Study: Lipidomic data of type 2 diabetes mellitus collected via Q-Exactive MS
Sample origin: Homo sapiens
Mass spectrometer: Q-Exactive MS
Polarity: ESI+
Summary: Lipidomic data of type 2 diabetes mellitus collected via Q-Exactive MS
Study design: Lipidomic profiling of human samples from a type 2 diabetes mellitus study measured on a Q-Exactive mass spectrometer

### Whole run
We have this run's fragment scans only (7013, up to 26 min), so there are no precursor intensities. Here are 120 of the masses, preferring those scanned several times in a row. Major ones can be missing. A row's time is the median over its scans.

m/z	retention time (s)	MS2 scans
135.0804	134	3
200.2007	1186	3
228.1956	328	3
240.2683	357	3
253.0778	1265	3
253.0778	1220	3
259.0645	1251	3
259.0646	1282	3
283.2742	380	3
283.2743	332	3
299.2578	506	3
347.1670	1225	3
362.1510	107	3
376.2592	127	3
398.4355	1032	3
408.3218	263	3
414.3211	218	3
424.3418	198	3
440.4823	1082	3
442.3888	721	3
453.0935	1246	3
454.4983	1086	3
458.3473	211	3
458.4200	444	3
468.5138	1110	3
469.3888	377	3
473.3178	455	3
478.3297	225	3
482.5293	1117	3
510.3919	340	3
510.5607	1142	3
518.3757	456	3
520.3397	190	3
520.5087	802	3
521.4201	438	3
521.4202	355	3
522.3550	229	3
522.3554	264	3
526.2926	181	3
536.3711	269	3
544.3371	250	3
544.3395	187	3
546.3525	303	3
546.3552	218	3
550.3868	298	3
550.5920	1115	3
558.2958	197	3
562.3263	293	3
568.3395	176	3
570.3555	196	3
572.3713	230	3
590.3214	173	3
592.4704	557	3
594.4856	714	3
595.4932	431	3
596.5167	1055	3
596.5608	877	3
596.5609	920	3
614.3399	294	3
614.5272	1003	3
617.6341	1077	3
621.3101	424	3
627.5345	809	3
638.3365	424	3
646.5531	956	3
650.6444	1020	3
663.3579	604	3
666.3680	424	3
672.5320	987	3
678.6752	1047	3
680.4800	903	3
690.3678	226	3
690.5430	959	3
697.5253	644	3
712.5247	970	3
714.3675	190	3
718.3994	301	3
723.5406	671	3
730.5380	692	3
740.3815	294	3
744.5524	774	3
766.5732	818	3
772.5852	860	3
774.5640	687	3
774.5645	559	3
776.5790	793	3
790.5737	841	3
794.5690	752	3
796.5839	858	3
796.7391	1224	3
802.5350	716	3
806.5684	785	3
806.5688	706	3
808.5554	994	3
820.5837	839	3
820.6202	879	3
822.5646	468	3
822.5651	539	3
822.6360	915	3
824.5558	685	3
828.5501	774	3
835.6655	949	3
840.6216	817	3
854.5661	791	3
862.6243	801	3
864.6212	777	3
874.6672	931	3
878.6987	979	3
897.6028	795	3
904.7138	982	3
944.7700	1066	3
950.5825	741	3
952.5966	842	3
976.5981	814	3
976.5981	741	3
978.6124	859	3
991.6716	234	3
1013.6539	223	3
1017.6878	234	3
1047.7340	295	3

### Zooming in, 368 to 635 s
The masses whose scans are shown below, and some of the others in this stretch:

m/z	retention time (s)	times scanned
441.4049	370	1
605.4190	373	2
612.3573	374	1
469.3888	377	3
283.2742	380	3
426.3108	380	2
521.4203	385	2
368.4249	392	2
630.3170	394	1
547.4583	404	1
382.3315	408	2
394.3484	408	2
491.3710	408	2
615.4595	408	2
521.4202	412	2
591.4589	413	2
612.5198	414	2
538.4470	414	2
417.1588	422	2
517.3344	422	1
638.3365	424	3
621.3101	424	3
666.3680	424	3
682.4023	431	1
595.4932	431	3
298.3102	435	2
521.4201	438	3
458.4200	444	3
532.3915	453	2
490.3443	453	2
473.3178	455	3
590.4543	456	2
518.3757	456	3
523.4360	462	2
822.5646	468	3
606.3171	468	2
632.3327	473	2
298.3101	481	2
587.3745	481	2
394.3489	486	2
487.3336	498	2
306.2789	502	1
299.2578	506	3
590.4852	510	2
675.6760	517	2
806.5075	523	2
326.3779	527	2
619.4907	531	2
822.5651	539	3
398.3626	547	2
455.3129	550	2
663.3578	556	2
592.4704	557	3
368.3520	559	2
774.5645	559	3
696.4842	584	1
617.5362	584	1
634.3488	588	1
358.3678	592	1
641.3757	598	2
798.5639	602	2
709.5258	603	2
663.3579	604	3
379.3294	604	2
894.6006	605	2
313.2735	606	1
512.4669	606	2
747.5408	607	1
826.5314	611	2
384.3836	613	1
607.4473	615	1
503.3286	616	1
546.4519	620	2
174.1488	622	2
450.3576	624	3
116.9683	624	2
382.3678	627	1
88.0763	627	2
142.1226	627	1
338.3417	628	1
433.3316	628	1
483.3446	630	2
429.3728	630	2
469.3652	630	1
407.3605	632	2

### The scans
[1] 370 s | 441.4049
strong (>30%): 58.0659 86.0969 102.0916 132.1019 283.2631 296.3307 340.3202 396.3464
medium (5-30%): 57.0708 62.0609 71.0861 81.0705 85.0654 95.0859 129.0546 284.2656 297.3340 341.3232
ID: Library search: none. Formula: undetermined. Small ions: 132.1019 C6H14NO2+, 129.0546 C6H9O3+, 102.0916 C5H12NO+, 95.0859 C7H11+, 86.0969 C5H12N+, 85.0654 C5H9O+, 81.0705 C6H9+, 71.0861 C5H11+. Commonly read as 86.0969 (leucine or isoleucine immonium), though other structures fit.

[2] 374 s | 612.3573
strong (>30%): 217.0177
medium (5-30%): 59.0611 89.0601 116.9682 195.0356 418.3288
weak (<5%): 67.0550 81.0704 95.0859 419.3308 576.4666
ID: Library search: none. Ranked ion formulas (unconfirmed): C32H54NO8S+ 0.14. Small ions: 89.0601 C4H9O2+.

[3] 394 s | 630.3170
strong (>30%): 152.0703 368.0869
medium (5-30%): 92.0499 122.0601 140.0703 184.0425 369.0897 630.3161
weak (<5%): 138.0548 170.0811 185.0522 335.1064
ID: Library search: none. Formula: undetermined. Small ions: 122.0601 C7H8NO+, 92.0499 C6H6N+.

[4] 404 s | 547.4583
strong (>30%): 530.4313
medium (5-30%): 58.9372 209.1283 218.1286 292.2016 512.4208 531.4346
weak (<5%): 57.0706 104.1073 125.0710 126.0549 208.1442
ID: Likely formula C32H55N3O3 ([M+NH4]+, ion C32H59N4O3+).

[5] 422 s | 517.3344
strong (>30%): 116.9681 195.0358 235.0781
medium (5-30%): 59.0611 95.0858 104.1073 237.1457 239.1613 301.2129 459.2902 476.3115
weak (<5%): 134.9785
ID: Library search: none. Formula: undetermined. Small ions: 104.1073 C5H14NO+, 95.0858 C7H11+, 59.0611 C2H7N2+.

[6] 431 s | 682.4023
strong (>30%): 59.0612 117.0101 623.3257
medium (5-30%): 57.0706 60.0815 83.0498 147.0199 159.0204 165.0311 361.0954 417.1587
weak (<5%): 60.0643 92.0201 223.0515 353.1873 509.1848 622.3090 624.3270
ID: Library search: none. Formula: undetermined. Small ions: 83.0498 C5H7O+, 60.0815 C3H10N+.

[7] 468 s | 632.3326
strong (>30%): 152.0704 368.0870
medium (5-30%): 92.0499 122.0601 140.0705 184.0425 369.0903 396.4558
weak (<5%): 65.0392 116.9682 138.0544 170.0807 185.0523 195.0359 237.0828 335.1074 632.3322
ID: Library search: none. Formula: undetermined. Small ions: 122.0601 C7H8NO+, 92.0499 C6H6N+.

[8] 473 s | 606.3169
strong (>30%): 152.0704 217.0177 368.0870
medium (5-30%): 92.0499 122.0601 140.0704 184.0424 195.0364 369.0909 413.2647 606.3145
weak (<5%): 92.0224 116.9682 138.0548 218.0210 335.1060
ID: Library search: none. Formula: undetermined. Small ions: 122.0601 C7H8NO+, 92.0499 C6H6N+.

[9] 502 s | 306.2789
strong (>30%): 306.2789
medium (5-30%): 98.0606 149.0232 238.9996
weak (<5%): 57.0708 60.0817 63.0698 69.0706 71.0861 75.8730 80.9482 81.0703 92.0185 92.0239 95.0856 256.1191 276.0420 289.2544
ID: Best ion formula, uncertain: C20H36NO+. This spectrum alone may not be enough to confirm it.

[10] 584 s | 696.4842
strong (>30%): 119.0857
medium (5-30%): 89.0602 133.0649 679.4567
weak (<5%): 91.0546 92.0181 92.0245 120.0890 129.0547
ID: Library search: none. Ranked ion formulas (unconfirmed): C42H66NO7+ 0.36. Small ions: 119.0857 C9H11+, 89.0602 C4H9O2+.

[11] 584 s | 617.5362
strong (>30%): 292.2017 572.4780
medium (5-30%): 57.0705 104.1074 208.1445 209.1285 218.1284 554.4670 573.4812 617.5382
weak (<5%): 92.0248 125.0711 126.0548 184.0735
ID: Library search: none. Formula: undetermined. Small ions: 104.1074 C5H14NO+, 57.0705 C4H9+. Commonly read as 104.1074 (choline), though other structures fit.

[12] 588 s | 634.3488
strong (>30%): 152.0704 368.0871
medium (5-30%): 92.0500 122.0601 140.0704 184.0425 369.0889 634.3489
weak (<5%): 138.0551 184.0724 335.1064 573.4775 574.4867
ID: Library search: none. Formula: undetermined. Small ions: 122.0601 C7H8NO+, 92.0500 C6H6N+.

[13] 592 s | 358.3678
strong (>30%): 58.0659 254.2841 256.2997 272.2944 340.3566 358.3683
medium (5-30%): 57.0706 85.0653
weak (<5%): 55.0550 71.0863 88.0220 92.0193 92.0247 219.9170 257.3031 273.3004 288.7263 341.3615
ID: Composition C22H48NO2+; not identified further. Estimated probability 0.99.
Peak assignments: 55.0550 C4H7+; 57.0706 C4H9+; 58.0659 C3H8N+; 71.0863 C5H11+; 85.0653 C5H9O+; 254.2841 C17H36N+; 256.2997 C17H38N+; 358.3683 precursor

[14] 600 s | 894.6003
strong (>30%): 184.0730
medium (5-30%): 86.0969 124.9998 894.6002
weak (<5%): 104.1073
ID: Formula only (level 4): ion C53H85NO8P+; adduct uncertain.
Peak assignments: 86.0969 C5H12N+; 124.9998 C2H6O4P+; 184.0730 C5H15NO4P+; 894.6002 precursor

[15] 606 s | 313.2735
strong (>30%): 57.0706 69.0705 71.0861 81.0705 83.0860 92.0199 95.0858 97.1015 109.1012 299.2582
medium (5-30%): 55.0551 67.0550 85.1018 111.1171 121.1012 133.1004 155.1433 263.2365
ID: Likely formula C19H36O3 ([M+H]+, ion C19H37O3+). Estimated probability 0.70.
Peak assignments: 55.0551 C4H7+; 57.0706 C4H9+; 67.0550 C5H7+; 69.0705 C5H9+; 71.0861 C5H11+; 81.0705 C6H9+; 83.0860 C6H11+; 85.1018 C6H13+; 95.0858 C7H11+; 97.1015 C7H13+; 109.1012 C8H13+; 111.1171 C8H15+; 121.1012 C9H13+; 155.1433 C10H19O+; 299.2582 C18H35O3+ loss of CH2

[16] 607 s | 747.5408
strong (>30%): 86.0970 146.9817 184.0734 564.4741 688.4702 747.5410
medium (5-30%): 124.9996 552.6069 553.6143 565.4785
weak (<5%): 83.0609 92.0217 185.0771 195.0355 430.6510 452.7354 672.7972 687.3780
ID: Composition C41H77N2NaO6P+; not identified further. Estimated probability 0.99.
Peak assignments: 83.0609 C4H7N2+; 86.0970 C5H12N+; 146.9817 C2H5NaO4P+; 688.4702 C38H68NNaO6P+ loss of C3H9N; 747.5410 precursor

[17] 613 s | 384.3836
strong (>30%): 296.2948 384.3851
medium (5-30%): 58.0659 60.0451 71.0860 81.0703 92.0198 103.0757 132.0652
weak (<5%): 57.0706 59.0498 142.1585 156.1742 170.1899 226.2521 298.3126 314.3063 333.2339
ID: Composition C24H50NO2+; not identified further. Estimated probability 0.99.
Peak assignments: 57.0706 C4H9+; 58.0659 C3H8N+; 59.0498 C3H7O+; 60.0451 C2H6NO+; 71.0860 C5H11+; 81.0703 C6H9+; 103.0757 C5H11O2+; 142.1585 C9H20N+; 156.1742 C10H22N+; 170.1899 C11H24N+; 296.2948 C19H38NO+ loss of C5H12O; 314.3063 C19H40NO2+ loss of C5H10; 384.3851 precursor

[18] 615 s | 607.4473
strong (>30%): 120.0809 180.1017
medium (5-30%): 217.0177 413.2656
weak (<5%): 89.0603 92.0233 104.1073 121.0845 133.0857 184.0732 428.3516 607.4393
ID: Likely formula C38H58N2O4 ([M+H]+, ion C38H59N2O4+). Estimated probability 0.97.
Peak assignments: 120.0809 C8H10N+; 180.1017 C10H14NO2+
Chance of each structure for C38H58N2O4 [M+H]+: CCCCCCCCCCCCCCCCCCC(=O)NC(Cc1ccccc1)C(=O)NC(Cc1ccccc1)C(=O)OC (in silico) 0.08; CCCCCCCCCCCCCCCCCCCC(=O)NC(Cc1ccccc1)C(=O)NC(Cc1ccccc1)C(=O)O (in silico) 0.04; CCCCCC=CCC=CCC=CCC=CCCCCCC(=O)NC(CC(C)C)C(=O)NC(Cc1ccccc1)C(=O)OC (in silico) 0.03; not listed 0.85

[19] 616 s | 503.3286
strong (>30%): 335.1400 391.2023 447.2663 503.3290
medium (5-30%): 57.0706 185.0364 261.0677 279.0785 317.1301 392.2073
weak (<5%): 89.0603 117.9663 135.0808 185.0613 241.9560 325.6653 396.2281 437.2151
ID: Likely formula C30H47O4P ([M+H]+, ion C30H48O4P+). Estimated probability 0.73.
Peak assignments: 57.0706 C4H9+; 185.0364 C8H10O3P+; 261.0677 C14H14O3P+; 279.0785 C14H16O4P+; 317.1301 C18H22O3P+; 447.2663 C26H40O4P+ loss of C4H8; 503.3290 precursor
Chance of each structure for C30H47O4P [M+H]+: bis(2,4-ditert-butylphenyl) ethyl phosphate, CCOP(=O)(Oc1ccc(C(C)(C)C)cc1C(C)(C)C)Oc1ccc(C(C)(C)C)cc1C(C)(C)C 0.06; CC(C)(C)c1cc(CP(=O)(O)Cc2cc(C(C)(C)C)c(O)c(C(C)(C)C)c2)cc(C(C)(C)C)c1O 0.04; bis(2,4-ditert-butylphenyl) 2-hydroxyethyl phosphite, CC(C)(C)c1ccc(OP(OCCO)Oc2ccc(C(C)(C)C)cc2C(C)(C)C)c(C(C)(C)C)c1 0.04; not listed 0.86

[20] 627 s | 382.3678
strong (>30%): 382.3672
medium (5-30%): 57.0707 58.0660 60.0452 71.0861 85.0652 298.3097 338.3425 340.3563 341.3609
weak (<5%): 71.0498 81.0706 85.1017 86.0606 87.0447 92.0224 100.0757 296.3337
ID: Best ion formula, uncertain: C24H48NO2+. Estimated probability 0.84.
Peak assignments: 57.0707 C4H9+; 58.0660 C3H8N+; 60.0452 C2H6NO+; 71.0498 C4H7O+; 71.0861 C5H11+; 81.0706 C6H9+; 85.0652 C5H9O+; 85.1017 C6H13+; 86.0606 C4H8NO+; 87.0447 C4H7O2+; 100.0757 C5H10NO+; 338.3425 C22H44NO+ loss of C2H4O; 382.3672 precursor

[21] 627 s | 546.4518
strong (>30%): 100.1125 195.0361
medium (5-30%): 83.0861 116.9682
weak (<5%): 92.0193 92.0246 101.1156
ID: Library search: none. Formula: undetermined. Small ions: 100.1125 C6H14N+, 83.0861 C6H11+.

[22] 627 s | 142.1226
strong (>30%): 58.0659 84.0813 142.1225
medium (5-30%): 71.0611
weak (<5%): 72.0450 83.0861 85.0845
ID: Likely formula C8H15NO ([M+H]+, ion C8H16NO+). Estimated probability 0.72.
Peak assignments: 58.0659 C3H8N+ loss of C5H8O; 84.0813 C5H10N+ loss of C3H6O; 142.1225 precursor

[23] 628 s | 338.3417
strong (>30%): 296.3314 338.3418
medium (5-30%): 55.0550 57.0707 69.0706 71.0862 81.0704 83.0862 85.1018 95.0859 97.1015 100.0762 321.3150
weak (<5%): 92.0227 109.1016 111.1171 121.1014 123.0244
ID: Likely formula C22H43NO ([M+H]+, ion C22H44NO+). Estimated probability 0.75.
Peak assignments: 55.0550 C4H7+; 57.0707 C4H9+; 69.0706 C5H9+; 71.0862 C5H11+; 81.0704 C6H9+; 83.0862 C6H11+; 85.1018 C6H13+; 95.0859 C7H11+; 97.1015 C7H13+; 100.0762 C5H10NO+; 109.1016 C8H13+; 296.3314 C20H42N+ loss of C2H2O; 338.3418 precursor

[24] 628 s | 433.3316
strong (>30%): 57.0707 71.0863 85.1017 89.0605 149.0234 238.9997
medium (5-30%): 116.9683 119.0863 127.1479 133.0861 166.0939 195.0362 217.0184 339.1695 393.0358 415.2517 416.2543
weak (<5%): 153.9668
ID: Likely formula C27H44O4 ([M+H]+, ion C27H45O4+). Estimated probability 0.87. Likely class: Benzene and substituted derivatives.
Peak assignments: 57.0707 C4H9+; 71.0863 C5H11+; 85.1017 C6H13+; 119.0863 C9H11+; 127.1479 C9H19+; 149.0234 C8H5O3+
Chance of each structure for C27H44O4 [M+H]+: CC(C)CCCCCCCOC(=O)c1ccccc1C(=O)OCCCCCCC(C)C 0.14; 2-O-decyl 1-O-nonyl benzene-1,2-dicarboxylate, CCCCCCCCCCOC(=O)c1ccccc1C(=O)OCCCCCCCCC 0.09; not listed 0.77

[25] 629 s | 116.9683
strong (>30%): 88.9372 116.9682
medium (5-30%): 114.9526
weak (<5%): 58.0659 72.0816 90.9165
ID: Likely inorganic or metal-containing ion. Estimated probability 0.80.

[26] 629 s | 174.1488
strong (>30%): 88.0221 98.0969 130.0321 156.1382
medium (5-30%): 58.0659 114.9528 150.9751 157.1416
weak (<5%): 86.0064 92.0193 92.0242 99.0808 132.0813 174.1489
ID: Composition C9H20NO2+; not identified further. Estimated probability 1.00.
Peak assignments: 58.0659 C3H8N+; 98.0969 C6H12N+ loss of C3H8O2; 156.1382 C9H18NO+ loss of H2O; 174.1489 precursor

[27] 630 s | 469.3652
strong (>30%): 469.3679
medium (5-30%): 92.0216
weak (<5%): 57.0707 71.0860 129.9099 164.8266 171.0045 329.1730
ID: Best ion formula, uncertain: C29H50NaO3+. A better scan would help confirm this.

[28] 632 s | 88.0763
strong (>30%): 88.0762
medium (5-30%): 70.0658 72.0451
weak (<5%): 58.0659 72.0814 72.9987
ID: Likely formula C4H9NO ([M+H]+, ion C4H10NO+). Estimated probability 0.83.
Peak assignments: 70.0658 C4H8N+ loss of H2O; 72.0451 C3H6NO+ loss of CH4; 88.0762 precursor

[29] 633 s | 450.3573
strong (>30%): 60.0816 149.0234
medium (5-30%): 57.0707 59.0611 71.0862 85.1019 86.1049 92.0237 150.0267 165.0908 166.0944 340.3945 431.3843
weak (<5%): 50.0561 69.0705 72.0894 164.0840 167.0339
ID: Best ion formula, uncertain: C27H48NO4+. Another ion of the same compound would help confirm this. Estimated probability 0.68.
Peak assignments: 57.0707 C4H9+; 69.0705 C5H9+; 71.0862 C5H11+; 85.1019 C6H13+; 149.0234 C8H5O3+; 165.0908 C10H13O2+

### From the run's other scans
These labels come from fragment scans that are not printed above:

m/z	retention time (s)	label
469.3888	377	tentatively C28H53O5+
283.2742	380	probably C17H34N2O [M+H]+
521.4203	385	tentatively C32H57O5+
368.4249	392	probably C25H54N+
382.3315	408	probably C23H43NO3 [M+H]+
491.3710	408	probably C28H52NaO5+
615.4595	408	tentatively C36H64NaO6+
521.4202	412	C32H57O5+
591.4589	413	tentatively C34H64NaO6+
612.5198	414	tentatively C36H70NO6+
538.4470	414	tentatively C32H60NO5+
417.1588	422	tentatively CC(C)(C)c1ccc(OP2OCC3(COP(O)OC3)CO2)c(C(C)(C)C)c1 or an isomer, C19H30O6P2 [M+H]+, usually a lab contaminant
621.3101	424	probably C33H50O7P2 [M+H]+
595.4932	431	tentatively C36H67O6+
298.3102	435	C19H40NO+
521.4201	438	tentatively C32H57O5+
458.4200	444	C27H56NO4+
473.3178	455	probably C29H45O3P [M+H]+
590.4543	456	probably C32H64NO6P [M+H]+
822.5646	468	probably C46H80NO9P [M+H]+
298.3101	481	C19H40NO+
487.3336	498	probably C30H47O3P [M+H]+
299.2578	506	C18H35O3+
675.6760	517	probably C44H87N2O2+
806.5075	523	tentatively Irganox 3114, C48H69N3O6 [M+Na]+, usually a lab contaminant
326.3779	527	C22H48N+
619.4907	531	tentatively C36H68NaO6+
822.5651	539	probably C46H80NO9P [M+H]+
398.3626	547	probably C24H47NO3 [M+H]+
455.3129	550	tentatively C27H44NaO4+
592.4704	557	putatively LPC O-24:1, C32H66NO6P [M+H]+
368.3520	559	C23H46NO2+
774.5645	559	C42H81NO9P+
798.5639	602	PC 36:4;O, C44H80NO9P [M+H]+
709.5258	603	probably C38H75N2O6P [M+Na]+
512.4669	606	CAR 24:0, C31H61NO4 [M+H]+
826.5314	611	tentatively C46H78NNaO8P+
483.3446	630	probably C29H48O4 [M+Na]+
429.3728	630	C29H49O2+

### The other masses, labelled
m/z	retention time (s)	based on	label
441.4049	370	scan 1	unknown
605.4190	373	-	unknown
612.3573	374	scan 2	unknown
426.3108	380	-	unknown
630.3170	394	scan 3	unknown
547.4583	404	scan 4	probably C32H55N3O3 [M+NH4]+
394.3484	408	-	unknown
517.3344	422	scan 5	unknown
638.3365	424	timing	probably [M+NH4]+ of the molecule that gives 621.3101 (C33H50O7P2)
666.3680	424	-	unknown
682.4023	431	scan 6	unknown
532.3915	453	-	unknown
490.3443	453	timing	probably [M+NH4]+ of the molecule that gives 473.3178 (C29H45O3P)
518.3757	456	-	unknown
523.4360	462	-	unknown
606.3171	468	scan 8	unknown
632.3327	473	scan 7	unknown
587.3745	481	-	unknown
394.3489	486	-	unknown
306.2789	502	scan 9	tentatively C20H36NO+
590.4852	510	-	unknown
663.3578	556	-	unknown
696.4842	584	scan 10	unknown
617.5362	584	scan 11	unknown
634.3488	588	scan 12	unknown
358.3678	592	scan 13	C22H48NO2+
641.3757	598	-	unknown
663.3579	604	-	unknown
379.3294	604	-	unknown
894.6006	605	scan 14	C53H85NO8P+
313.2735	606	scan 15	probably C19H36O3 [M+H]+
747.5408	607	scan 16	C41H77N2NaO6P+
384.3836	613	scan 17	C24H50NO2+
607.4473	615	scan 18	probably C38H58N2O4 [M+H]+
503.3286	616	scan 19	probably C30H47O4P [M+H]+
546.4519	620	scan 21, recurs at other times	unknown (perhaps background, or a peak's tail)
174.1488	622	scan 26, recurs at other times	C9H20NO2+ (perhaps background, or a peak's tail)
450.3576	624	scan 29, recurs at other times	tentatively C27H48NO4+ (perhaps background, or a peak's tail)
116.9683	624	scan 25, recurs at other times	probably an inorganic or metal-containing ion (perhaps background, or a peak's tail)
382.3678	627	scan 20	tentatively C24H48NO2+
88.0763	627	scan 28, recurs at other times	probably C4H9NO [M+H]+ (perhaps background, or a peak's tail)
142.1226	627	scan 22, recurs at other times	probably C8H15NO [M+H]+ (perhaps background, or a peak's tail)
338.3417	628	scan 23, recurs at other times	probably C22H43NO [M+H]+ (perhaps background, or a peak's tail)
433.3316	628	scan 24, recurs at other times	probably C27H44O4 [M+H]+ (perhaps background, or a peak's tail)
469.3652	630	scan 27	tentatively C29H50NaO3+
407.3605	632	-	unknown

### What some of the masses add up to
- At 424 s, 2 masses probably come from one molecule, C33H50O7P2: 621.3101 [M+H]+ and 638.3365 [M+NH4]+.
- At 455 s, 2 masses probably come from one molecule, C29H45O3P: 473.3178 [M+H]+ and 490.3443 [M+NH4]+.